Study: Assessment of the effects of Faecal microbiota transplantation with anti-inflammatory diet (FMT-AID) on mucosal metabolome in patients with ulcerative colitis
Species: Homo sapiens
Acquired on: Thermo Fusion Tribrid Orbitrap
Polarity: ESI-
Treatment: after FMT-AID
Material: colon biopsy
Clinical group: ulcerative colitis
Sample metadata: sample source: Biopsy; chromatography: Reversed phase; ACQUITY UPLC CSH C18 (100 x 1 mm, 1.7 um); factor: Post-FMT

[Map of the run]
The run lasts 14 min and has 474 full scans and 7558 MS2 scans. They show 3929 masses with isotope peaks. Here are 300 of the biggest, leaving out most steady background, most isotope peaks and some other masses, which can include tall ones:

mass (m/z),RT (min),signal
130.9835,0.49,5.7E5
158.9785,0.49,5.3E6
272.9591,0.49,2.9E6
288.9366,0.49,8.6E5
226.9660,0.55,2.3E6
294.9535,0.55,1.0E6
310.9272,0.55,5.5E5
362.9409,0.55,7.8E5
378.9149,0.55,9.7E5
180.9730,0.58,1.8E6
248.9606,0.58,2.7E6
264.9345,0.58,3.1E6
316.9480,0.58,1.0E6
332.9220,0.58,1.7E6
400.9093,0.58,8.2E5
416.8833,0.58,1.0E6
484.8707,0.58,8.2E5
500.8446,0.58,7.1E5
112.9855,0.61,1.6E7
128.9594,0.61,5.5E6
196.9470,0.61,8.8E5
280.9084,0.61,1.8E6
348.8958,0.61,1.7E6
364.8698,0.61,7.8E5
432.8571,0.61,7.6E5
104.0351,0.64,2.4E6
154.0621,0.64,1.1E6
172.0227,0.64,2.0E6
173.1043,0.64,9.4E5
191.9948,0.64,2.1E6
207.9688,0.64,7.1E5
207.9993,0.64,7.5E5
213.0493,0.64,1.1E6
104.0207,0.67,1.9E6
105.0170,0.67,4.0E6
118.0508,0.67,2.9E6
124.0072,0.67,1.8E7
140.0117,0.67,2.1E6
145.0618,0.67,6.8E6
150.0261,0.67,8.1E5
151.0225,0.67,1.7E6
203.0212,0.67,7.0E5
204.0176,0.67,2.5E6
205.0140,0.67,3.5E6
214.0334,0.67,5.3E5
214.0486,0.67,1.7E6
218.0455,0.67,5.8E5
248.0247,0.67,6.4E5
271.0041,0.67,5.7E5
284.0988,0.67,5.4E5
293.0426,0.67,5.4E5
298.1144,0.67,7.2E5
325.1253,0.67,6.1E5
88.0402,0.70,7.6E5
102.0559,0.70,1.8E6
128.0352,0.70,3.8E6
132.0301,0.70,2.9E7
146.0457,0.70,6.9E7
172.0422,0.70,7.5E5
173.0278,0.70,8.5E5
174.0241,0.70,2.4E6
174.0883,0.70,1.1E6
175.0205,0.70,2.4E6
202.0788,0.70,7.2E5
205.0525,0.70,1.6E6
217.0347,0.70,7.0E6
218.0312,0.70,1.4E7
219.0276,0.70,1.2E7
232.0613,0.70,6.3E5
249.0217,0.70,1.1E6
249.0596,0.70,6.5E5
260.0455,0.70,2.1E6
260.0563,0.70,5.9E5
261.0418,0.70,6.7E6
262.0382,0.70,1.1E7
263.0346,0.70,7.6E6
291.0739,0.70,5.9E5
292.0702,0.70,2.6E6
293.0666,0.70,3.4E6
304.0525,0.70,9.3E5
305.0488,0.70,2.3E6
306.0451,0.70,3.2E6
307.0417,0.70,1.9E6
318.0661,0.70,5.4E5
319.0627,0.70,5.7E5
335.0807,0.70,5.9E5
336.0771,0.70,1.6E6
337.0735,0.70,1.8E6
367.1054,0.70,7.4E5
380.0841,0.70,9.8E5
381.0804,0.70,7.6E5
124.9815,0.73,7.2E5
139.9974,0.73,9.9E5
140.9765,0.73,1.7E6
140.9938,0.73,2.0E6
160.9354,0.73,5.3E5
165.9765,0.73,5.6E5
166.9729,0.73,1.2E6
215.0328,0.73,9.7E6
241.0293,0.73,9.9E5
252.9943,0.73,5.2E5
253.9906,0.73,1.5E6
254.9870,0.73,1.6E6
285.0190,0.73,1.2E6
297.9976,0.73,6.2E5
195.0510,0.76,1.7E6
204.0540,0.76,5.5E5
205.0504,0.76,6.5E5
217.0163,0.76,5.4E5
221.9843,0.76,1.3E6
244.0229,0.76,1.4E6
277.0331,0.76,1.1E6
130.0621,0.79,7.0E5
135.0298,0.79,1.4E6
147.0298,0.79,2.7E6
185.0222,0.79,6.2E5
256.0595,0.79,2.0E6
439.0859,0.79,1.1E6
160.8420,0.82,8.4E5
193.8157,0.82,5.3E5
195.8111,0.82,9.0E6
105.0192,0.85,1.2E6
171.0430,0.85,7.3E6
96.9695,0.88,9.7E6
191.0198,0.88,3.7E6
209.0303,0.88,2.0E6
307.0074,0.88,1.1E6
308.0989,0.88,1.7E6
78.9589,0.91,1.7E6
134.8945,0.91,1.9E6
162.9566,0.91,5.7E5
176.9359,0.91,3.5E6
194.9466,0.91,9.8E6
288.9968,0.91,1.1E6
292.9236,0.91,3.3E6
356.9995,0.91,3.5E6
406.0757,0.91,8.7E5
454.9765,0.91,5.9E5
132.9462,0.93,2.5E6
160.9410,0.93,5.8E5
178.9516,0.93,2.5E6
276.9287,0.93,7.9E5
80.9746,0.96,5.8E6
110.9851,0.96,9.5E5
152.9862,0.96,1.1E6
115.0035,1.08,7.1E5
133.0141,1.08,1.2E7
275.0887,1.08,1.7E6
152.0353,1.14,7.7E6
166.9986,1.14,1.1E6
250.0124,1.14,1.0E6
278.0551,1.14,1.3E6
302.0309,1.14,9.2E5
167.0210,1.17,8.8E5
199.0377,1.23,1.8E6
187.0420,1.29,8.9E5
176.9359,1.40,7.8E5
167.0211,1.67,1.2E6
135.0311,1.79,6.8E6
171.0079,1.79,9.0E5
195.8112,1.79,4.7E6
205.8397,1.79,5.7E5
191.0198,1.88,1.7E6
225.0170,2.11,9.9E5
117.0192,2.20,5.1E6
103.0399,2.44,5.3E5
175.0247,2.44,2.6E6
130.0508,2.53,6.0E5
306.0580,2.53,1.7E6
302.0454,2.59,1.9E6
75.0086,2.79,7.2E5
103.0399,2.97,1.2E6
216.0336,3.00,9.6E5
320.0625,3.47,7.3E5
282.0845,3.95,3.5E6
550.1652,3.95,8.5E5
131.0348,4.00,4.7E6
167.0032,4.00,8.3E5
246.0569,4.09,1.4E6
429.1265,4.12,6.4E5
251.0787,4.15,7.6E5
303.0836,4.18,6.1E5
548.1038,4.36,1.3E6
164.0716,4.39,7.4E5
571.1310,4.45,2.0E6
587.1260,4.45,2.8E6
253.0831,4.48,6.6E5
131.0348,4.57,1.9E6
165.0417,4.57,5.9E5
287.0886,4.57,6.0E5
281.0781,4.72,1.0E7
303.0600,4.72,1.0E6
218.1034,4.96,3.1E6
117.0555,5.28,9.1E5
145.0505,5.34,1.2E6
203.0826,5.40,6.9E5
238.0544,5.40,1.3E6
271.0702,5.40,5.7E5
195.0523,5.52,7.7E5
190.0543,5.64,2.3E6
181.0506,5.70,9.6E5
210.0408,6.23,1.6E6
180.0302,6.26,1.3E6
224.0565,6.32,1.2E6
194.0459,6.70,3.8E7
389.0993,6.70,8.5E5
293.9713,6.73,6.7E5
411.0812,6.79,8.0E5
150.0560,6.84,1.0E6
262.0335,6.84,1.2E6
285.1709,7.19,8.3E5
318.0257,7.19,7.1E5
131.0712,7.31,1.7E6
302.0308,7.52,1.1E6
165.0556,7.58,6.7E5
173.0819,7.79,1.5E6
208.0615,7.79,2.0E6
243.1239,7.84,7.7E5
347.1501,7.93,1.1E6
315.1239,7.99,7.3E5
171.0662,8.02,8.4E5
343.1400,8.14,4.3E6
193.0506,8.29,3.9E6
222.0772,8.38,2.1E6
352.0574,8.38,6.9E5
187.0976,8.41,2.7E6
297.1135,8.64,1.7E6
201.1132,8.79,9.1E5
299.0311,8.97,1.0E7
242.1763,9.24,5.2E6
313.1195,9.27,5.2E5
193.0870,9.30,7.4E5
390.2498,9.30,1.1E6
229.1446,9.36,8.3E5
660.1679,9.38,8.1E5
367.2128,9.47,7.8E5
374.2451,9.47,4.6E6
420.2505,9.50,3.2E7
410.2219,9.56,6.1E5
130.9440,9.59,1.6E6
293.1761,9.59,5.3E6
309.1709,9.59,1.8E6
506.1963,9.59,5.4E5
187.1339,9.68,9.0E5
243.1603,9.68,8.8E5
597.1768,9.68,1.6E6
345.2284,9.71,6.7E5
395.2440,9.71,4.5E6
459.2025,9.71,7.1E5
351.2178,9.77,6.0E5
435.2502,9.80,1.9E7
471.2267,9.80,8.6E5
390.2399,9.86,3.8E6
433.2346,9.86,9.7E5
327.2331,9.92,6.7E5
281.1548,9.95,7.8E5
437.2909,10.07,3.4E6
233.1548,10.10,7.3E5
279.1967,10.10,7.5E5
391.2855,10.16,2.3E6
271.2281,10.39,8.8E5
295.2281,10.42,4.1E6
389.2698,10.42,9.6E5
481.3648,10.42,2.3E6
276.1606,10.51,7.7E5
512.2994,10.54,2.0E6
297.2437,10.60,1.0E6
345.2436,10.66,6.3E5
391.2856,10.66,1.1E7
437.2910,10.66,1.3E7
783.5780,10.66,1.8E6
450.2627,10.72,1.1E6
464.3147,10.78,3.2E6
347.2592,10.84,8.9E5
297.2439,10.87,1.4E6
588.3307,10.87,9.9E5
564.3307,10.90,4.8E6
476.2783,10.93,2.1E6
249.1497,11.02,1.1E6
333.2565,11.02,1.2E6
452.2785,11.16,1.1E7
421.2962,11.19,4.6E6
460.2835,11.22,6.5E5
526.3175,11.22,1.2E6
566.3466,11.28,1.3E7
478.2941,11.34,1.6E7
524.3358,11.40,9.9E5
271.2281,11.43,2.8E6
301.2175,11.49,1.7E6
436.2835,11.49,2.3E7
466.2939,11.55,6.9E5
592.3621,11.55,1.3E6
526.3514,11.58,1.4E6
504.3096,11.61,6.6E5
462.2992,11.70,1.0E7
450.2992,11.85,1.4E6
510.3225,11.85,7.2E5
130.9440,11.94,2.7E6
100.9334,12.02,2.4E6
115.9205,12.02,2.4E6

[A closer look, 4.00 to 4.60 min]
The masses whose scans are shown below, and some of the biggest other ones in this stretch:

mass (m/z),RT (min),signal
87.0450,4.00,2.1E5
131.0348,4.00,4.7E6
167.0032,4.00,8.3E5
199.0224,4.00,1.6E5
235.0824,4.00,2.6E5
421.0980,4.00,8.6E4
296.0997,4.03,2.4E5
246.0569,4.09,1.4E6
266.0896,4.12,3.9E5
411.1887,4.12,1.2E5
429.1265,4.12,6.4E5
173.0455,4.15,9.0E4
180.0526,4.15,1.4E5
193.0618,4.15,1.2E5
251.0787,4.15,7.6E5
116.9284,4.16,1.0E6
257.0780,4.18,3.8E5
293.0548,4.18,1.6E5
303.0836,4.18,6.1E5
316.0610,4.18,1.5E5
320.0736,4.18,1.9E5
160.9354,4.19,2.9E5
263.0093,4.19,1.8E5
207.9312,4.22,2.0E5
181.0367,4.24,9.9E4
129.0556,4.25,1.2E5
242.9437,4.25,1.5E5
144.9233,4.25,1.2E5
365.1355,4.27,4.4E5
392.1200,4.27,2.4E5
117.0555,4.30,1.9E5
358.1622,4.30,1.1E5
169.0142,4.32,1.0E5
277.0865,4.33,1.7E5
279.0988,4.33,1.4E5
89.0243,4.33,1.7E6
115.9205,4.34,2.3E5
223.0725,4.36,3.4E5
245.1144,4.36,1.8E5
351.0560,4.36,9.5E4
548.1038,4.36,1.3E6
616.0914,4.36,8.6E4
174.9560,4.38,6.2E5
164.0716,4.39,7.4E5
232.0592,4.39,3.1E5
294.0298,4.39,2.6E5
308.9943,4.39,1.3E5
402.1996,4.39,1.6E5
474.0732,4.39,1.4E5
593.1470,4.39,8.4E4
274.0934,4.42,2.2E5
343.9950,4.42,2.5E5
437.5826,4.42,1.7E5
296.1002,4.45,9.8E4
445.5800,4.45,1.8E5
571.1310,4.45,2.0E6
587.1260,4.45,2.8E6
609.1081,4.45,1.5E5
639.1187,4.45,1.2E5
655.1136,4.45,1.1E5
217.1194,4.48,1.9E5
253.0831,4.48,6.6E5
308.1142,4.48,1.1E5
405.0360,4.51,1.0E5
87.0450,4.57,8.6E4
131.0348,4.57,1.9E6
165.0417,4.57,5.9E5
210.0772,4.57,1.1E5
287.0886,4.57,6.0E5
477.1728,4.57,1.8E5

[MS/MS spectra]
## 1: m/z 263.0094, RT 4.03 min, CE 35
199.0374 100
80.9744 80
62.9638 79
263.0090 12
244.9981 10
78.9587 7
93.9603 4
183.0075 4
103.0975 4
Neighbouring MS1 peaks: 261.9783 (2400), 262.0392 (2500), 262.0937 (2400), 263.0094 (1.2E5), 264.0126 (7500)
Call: Precursor loses H2O to 244.9981. Assigned ions: 244.9981 C5H11O7P2-, 80.9744 H2O3P-, 78.9587 O3P-. Ion formula probably C5H13O8P2-.

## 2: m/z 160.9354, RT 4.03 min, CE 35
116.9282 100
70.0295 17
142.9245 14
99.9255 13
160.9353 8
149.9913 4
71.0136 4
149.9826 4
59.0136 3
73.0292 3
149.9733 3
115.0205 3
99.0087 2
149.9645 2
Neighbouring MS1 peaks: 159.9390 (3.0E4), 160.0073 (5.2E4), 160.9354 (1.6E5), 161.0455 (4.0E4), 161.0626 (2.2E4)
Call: Likely iron adduct ion: FeCH3N3OS-.

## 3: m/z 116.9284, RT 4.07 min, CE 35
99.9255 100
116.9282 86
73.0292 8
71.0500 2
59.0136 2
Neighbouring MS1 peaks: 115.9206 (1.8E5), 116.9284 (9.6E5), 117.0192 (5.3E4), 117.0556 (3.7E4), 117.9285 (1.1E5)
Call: Likely inorganic or metal-containing ion.

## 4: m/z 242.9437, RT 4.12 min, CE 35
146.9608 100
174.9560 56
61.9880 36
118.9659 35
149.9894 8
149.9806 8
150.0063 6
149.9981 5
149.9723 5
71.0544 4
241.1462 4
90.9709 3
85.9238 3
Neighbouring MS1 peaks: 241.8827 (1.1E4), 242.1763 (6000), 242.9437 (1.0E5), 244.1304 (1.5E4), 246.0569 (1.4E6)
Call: Likely inorganic or metal-containing ion. This scan alone may not settle the call.

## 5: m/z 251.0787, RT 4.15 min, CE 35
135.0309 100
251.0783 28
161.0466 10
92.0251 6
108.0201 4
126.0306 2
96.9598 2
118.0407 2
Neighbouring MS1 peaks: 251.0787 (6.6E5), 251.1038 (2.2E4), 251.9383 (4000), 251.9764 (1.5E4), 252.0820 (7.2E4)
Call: Assigned ions: 161.0466 C7H5N4O-, 135.0309 C5H3N4O-, 92.0251 C4H2N3-. Deoxyinosine, C10H12N4O4, [M-H]-, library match (level 2). SMILES O=c1[nH]cnc2c1ncn2C1CC(O)C(CO)O1. Belongs to Nucleosides, nucleotides, and analogues > Purine nucleosides.

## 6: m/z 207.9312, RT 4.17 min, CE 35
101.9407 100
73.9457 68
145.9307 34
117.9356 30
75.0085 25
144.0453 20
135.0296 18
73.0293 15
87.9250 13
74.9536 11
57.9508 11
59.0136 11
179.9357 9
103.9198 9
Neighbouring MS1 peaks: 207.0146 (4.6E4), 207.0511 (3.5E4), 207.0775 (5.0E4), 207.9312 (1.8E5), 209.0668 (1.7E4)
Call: Likely inorganic or metal-containing ion.

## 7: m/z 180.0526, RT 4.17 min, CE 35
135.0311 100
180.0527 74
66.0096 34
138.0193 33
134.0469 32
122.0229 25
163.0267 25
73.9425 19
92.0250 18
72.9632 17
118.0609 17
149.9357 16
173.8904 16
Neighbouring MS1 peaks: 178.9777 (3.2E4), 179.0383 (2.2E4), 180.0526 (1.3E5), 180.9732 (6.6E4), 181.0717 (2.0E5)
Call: Fragment formulas: 135.0311 C5H3N4O-, 134.0469 C5H4N5-, 92.0250 C4H2N3-. Composition C6H6N5O2-; not identified further.

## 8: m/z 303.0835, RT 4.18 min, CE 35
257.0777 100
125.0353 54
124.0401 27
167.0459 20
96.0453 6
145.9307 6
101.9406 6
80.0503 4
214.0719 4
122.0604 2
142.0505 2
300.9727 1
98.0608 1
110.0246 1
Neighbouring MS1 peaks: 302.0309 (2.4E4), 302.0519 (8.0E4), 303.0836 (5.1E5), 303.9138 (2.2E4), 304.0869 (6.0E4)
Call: Assigned ions: 257.0777 C10H13N2O6-, 125.0353 C5H5N2O2-, 124.0401 C6H6NO2-. [M+HCOO]- of 5-Methyluridine (C10H14N2O6); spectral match. Cc1cn(C2OC(CO)C(O)C2O)c(=O)[nH]c1=O

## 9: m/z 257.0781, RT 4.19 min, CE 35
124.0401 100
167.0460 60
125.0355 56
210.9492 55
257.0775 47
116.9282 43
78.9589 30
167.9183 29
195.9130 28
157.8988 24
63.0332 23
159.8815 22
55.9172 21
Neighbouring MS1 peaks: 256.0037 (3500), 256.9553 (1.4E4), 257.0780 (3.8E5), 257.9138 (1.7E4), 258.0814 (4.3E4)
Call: Comes out with scan 8, and the two masses fit one molecule, C10H14N2O6, as [M+HCOO]- there and [M-H]- here. Precursor loses C5H8O4 to 125.0355. Fragments: 167.0460 C7H7N2O3-, 124.0401 C6H6NO2-. [M-H]- of C10H14N2O6; a weak lead is 5-Methyluridine, Cc1cn(C2OC(CO)C(O)C2O)c(=O)[nH]c1=O or something close to it.

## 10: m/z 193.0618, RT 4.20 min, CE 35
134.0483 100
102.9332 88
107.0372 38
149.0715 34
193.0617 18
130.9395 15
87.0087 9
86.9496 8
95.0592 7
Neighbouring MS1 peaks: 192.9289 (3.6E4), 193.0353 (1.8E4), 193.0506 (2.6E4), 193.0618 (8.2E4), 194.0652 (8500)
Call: Assigned ions: 149.0715 C8H9N2O-, 87.0087 C3H3O3-. Likely formula C9H10N2O3 ([M-H]-, ion C9H9N2O3-).
Structure candidates for C9H10N2O3 [M-H]-, most likely first: Makaluvic acid a, CN1CCc2c[nH]c(C(=O)O)c2C1=O, p=12% | O=C(O)C1CCc2cncc(O)c2N1, p=3% | something else, p=85%

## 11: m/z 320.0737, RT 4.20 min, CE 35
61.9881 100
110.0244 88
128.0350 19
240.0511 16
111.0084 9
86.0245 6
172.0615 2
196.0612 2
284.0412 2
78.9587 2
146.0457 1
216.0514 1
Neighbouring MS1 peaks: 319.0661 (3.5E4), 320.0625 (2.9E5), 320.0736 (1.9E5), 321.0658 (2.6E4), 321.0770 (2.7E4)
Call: Elutes with scan 8, and the two masses fit one molecule, C10H14N2O6, as [M+HCOO]- there and [M+NO3]- here. Without that clue: Formula candidates: C10H14N3O9-, score 0.95. The spectrum may be mixed.

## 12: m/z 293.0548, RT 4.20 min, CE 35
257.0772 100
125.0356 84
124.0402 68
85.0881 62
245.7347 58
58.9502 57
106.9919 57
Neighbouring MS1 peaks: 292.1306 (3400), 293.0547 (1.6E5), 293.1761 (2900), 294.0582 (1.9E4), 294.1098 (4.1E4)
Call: Elutes with scan 8, and together they fit one molecule, C10H14N2O6, as [M+HCOO]- there and [M+Cl]- here. Precursor loses HCl to 257.0772. Tentatively 5-Methyluridine, Cc1cn(C2OC(CO)C(O)C2O)c(=O)[nH]c1=O (C10H14N2O6, [M+Cl]-).
Structure candidates for C10H14N2O6 [M+Cl]-, most likely first: 5-Methyluridine, Cc1cn(C2OC(CO)C(O)C2O)c(=O)[nH]c1=O, p=61% | something else, p=39%

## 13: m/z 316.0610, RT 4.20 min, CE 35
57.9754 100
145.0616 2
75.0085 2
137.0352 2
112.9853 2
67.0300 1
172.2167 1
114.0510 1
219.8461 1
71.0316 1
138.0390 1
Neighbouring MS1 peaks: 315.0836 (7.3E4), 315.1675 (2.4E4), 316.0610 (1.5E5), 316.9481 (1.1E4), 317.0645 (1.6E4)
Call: Ion formula probably C11H14N3O6S-.
Structure candidates for C11H15N3O6S [M-H]-, most likely first: NC(=O)Cc1cn(C2OC(CO)C(O)C2O)c(=S)[nH]c1=O, p=13% | something else, p=87%

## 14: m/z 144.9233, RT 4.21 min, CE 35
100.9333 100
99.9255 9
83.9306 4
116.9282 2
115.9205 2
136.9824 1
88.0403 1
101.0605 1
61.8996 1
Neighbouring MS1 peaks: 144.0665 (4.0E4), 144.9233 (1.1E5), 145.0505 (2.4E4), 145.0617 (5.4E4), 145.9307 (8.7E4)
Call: Likely inorganic or metal-containing ion.

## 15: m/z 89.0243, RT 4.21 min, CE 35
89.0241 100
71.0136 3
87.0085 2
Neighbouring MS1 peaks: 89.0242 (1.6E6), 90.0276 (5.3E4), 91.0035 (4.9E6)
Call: Precursor loses H2O to 71.0136. Tentatively Lactic acid, CC(O)C(=O)O (C3H6O3, [M-H]-). This scan alone may not settle the call.
Structure candidates for C3H6O3 [M-H]-, most likely first: Lactic acid, CC(O)C(=O)O, p=67% | Dihydroxyacetone, O=C(CO)CO, p=7% | something else, p=26%

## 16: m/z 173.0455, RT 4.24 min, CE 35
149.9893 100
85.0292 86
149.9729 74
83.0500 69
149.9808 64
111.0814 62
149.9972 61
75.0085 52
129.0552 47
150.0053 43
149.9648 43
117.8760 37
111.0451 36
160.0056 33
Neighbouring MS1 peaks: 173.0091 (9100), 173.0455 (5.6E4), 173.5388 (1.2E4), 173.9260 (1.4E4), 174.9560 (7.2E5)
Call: Precursor loses CO2 to 129.0552. Peaks explained: 85.0292 C4H5O2-, 83.0500 C5H7O-, 75.0085 C2H3O3-. Composition C7H9O5-; not identified further. Some main peaks are unassigned, so the spectrum may be mixed.

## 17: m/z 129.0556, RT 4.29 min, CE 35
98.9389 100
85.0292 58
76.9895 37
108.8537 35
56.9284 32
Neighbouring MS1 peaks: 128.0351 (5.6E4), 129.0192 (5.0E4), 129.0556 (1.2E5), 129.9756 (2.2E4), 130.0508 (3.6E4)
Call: Ion formula probably C6H9O3-. Some main peaks are unassigned, so the spectrum may be mixed.

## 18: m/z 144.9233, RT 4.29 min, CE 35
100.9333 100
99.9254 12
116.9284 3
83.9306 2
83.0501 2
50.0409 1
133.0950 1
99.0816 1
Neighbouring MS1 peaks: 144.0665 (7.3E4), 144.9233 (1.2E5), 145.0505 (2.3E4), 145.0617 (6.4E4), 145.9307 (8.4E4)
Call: Likely inorganic or metal-containing ion.

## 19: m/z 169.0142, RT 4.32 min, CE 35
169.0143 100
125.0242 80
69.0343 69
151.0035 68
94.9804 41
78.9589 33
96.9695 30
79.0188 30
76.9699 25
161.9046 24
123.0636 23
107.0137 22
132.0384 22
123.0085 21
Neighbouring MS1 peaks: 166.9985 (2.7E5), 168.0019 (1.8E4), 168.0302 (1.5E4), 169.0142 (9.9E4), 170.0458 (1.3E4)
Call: Assigned ions: 125.0242 C6H5O3-, 79.0188 C5H3O-, 69.0343 C4H5O-. Composition C7H5O5-; not identified further.

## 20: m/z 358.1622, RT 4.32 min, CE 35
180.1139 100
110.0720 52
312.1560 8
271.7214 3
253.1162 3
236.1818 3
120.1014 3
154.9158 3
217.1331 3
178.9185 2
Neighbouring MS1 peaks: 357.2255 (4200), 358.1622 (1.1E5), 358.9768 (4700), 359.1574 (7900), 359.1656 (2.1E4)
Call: Assigned product ions: 180.1139 C9H14N3O-, 110.0720 C5H8N3-. Ion formula probably C15H24N3O7-.

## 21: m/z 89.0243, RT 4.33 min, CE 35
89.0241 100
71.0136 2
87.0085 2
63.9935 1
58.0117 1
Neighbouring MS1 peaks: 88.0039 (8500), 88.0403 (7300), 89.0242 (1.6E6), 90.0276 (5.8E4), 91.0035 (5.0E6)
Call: Precursor loses H2O to 71.0136. Likely formula C3H6O3 ([M-H]-, ion C3H5O3-).

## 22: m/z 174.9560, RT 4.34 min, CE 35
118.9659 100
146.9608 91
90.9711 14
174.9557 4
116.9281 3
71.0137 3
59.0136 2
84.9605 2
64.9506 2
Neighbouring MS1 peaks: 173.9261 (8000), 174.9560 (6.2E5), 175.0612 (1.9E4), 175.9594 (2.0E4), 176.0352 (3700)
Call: Likely calcium adduct ion: CaC3H3O6-.

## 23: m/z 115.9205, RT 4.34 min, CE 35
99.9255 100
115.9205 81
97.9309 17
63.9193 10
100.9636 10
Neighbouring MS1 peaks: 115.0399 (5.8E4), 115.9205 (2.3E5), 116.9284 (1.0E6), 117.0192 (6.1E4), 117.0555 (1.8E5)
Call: Likely inorganic or metal-containing ion.

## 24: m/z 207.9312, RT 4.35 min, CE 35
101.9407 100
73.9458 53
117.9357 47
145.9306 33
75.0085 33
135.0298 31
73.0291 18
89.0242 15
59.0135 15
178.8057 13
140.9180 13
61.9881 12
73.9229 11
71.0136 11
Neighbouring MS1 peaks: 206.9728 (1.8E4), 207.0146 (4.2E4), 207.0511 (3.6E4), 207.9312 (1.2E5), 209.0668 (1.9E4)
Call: Likely iron adduct ion: FeC3H4O7-.

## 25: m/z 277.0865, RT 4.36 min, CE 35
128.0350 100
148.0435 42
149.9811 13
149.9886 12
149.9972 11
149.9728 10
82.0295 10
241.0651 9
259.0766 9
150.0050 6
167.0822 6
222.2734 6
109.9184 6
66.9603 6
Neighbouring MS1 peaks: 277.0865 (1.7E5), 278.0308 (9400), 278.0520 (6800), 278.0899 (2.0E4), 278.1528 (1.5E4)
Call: Peaks explained: 241.0651 C10H13N2O3S-, 148.0435 C5H10NO2S-, 128.0350 C5H6NO3-, 82.0295 C4H4NO-. Composition C10H17N2O5S-; not identified further. Class: Carboxylic acids and derivatives.

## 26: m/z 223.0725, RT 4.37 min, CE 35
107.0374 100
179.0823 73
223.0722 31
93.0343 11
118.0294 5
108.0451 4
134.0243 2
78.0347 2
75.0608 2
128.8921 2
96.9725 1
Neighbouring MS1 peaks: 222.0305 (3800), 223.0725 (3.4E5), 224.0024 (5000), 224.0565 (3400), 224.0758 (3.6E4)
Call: Peaks explained: 179.0823 C9H11N2O2-, 118.0294 C7H4NO-, 93.0343 C6H5O-. Likely formula C10H12N2O4 ([M-H]-, ion C10H11N2O4-).
Structure candidates for C10H12N2O4 [M-H]-, most likely first: 5-[[(2R)-2-aminopropanoyl]amino]-2-hydroxybenzoic acid, CC(N)C(=O)Nc1ccc(O)c(C(=O)O)c1, p=22% | 2-hydroxy-5-[[2-(methylamino)acetyl]amino]benzoic acid, CNCC(=O)Nc1ccc(O)c(C(=O)O)c1, p=4% | 2-[(5-amino-2-hydroxybenzoyl)amino]propanoic acid, CC(NC(=O)c1cc(N)ccc1O)C(=O)O, p=3% | something else, p=71%

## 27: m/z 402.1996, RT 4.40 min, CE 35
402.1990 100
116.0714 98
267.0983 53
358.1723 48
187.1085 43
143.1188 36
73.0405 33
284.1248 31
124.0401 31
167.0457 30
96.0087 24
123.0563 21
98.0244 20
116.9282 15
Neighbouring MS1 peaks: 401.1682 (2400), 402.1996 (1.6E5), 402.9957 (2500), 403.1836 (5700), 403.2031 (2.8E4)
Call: Assigned product ions: 358.1723 C14H24N5O6-, 267.0983 C12H15N2O5-, 187.1085 C8H15N2O3-, 116.0714 C5H10NO2-. Ion formula probably C16H28N5O7-.

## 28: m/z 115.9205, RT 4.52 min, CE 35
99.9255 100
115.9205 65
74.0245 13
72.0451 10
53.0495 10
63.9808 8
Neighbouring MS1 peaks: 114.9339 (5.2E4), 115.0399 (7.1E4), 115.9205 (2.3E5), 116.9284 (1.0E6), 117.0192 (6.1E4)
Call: No confident match or formula.

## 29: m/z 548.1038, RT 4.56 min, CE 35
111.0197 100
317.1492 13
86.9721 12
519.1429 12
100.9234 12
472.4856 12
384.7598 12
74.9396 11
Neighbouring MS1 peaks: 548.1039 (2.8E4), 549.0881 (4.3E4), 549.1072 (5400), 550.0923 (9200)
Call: Fragment formulas: 317.1492 C17H21N2O4-, 111.0197 C4H3N2O2-. Ion formula probably C18H23N5O13P-.
Structure candidates for C18H24N5O13P [M-H]-, most likely first: Nc1ccn(C2OC(CO)C(OP(=O)(O)OCC3OC(n4ccc(=O)[nH]c4=O)C(O)C3O)C2O)c(=O)n1, p=46% | Nc1ccn(C2OC(COP(=O)(O)OC3C(CO)OC(n4ccc(=O)[nH]c4=O)C3O)C(O)C2O)c(=O)n1, p=4% | something else, p=50%

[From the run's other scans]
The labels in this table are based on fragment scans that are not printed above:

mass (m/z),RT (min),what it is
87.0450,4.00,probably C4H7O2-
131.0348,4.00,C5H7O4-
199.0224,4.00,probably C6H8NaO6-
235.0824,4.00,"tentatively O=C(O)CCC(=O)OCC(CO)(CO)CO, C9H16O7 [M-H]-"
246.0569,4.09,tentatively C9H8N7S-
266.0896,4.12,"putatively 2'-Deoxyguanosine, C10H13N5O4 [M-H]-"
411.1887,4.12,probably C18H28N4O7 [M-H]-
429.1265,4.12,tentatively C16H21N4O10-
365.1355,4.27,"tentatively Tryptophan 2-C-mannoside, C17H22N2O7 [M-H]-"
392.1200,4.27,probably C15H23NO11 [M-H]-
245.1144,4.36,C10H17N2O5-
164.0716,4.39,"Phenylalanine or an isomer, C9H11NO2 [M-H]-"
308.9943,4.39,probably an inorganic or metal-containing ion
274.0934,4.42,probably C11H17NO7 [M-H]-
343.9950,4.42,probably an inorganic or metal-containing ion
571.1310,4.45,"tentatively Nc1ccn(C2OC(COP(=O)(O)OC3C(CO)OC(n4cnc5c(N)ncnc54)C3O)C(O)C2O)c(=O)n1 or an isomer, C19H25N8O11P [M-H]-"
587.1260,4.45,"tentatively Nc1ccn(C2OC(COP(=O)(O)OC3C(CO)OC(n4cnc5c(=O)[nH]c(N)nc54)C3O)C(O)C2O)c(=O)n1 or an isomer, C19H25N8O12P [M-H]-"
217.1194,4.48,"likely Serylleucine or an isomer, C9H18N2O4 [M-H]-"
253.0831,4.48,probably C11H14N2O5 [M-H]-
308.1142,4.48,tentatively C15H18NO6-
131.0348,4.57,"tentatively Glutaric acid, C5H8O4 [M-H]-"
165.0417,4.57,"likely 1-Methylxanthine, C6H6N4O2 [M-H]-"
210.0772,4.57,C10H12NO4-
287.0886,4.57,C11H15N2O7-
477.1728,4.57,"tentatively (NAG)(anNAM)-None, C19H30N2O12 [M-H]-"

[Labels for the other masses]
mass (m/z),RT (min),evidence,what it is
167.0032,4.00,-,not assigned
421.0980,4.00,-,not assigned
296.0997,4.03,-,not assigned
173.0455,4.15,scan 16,probably C7H9O5- (the spectrum may be mixed)
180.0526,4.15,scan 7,C6H6N5O2-
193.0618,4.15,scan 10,probably C9H10N2O3 [M-H]-
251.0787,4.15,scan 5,"putatively Deoxyinosine, C10H12N4O4 [M-H]-"
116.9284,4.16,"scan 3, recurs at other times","probably an inorganic or metal-containing ion (perhaps background, or a peak's tail)"
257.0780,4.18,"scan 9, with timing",probably [M-H]- of the molecule that gives 303.0836 (putatively 5-Methyluridine)
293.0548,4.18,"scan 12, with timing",probably [M+Cl]- of the molecule that gives 303.0836 (putatively 5-Methyluridine)
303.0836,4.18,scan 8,"putatively 5-Methyluridine, C10H14N2O6 [M+HCOO]-"
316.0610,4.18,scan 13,tentatively C11H14N3O6S-
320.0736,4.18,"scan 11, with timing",probably [M+NO3]- of the molecule that gives 303.0836 (putatively 5-Methyluridine)
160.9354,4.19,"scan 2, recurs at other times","probably an iron adduct ion (perhaps background, or a peak's tail)"
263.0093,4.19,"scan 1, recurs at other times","tentatively C5H13O8P2- (perhaps background, or a peak's tail)"
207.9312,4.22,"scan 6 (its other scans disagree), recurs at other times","probably an inorganic or metal-containing ion (perhaps background, or a peak's tail)"
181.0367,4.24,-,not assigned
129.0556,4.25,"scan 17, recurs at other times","tentatively C6H9O3- (the spectrum may be mixed) (perhaps background, or a peak's tail)"
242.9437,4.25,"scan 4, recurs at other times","probably an inorganic or metal-containing ion (perhaps background, or a peak's tail)"
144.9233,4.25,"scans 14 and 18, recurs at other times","probably an inorganic or metal-containing ion (perhaps background, or a peak's tail)"
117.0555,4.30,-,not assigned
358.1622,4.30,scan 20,tentatively C15H24N3O7-
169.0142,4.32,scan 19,C7H5O5-
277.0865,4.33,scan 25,C10H17N2O5S-
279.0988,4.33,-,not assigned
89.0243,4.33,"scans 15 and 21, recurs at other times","tentatively Lactic acid, C3H6O3 [M-H]- (perhaps background, or a peak's tail)"
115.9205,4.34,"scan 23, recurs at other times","probably an inorganic or metal-containing ion (perhaps background, or a peak's tail)"
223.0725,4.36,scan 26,probably C10H12N2O4 [M-H]-
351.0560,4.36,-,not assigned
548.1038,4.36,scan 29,tentatively C18H23N5O13P-
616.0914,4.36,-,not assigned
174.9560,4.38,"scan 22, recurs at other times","probably a calcium adduct ion (perhaps background, or a peak's tail)"
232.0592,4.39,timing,probably [M-H+HCOONa]- of the molecule that gives 164.0716 (Phenylalanine or an isomer)
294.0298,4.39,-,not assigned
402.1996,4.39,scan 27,tentatively C16H28N5O7-
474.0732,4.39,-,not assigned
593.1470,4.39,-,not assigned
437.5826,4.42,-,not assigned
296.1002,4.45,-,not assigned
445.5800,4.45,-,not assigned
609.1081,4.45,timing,probably [M+Na-2H]- of the molecule that gives 587.1260 (C19H25N8O12P)
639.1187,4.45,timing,probably [M-H+HCOONa]- of the molecule that gives 571.1310 (C19H25N8O11P)
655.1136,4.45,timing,probably [M-H+HCOONa]- of the molecule that gives 587.1260 (C19H25N8O12P)
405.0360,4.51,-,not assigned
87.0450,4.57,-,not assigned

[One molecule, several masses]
- At 4.18 min, 4 masses probably come from one molecule, putatively 5-Methyluridine (C10H14N2O6): 303.0836 [M+HCOO]-, 257.0780 [M-H]-, 293.0548 [M+Cl]- and 320.0736 [M+NO3]-.
- At 4.39 min, 2 masses probably come from one molecule, Phenylalanine or an isomer (C9H11NO2): 164.0716 [M-H]- and 232.0592 [M-H+HCOONa]-.
- At 4.45 min, 3 masses probably come from one molecule, tentatively Nc1ccn(C2OC(COP(=O)(O)OC3C(CO)OC(n4cnc5c(=O)[nH]c(N)nc54)C3O)C(O)C2O)c(=O)n1 or an isomer (C19H25N8O12P): 587.1260 [M-H]-, 609.1081 [M+Na-2H]- and 655.1136 [M-H+HCOONa]-.
- At 4.45 min, 2 masses probably come from one molecule, tentatively Nc1ccn(C2OC(COP(=O)(O)OC3C(CO)OC(n4cnc5c(N)ncnc54)C3O)C(O)C2O)c(=O)n1 or an isomer (C19H25N8O11P): 571.1310 [M-H]- and 639.1187 [M-H+HCOONa]-.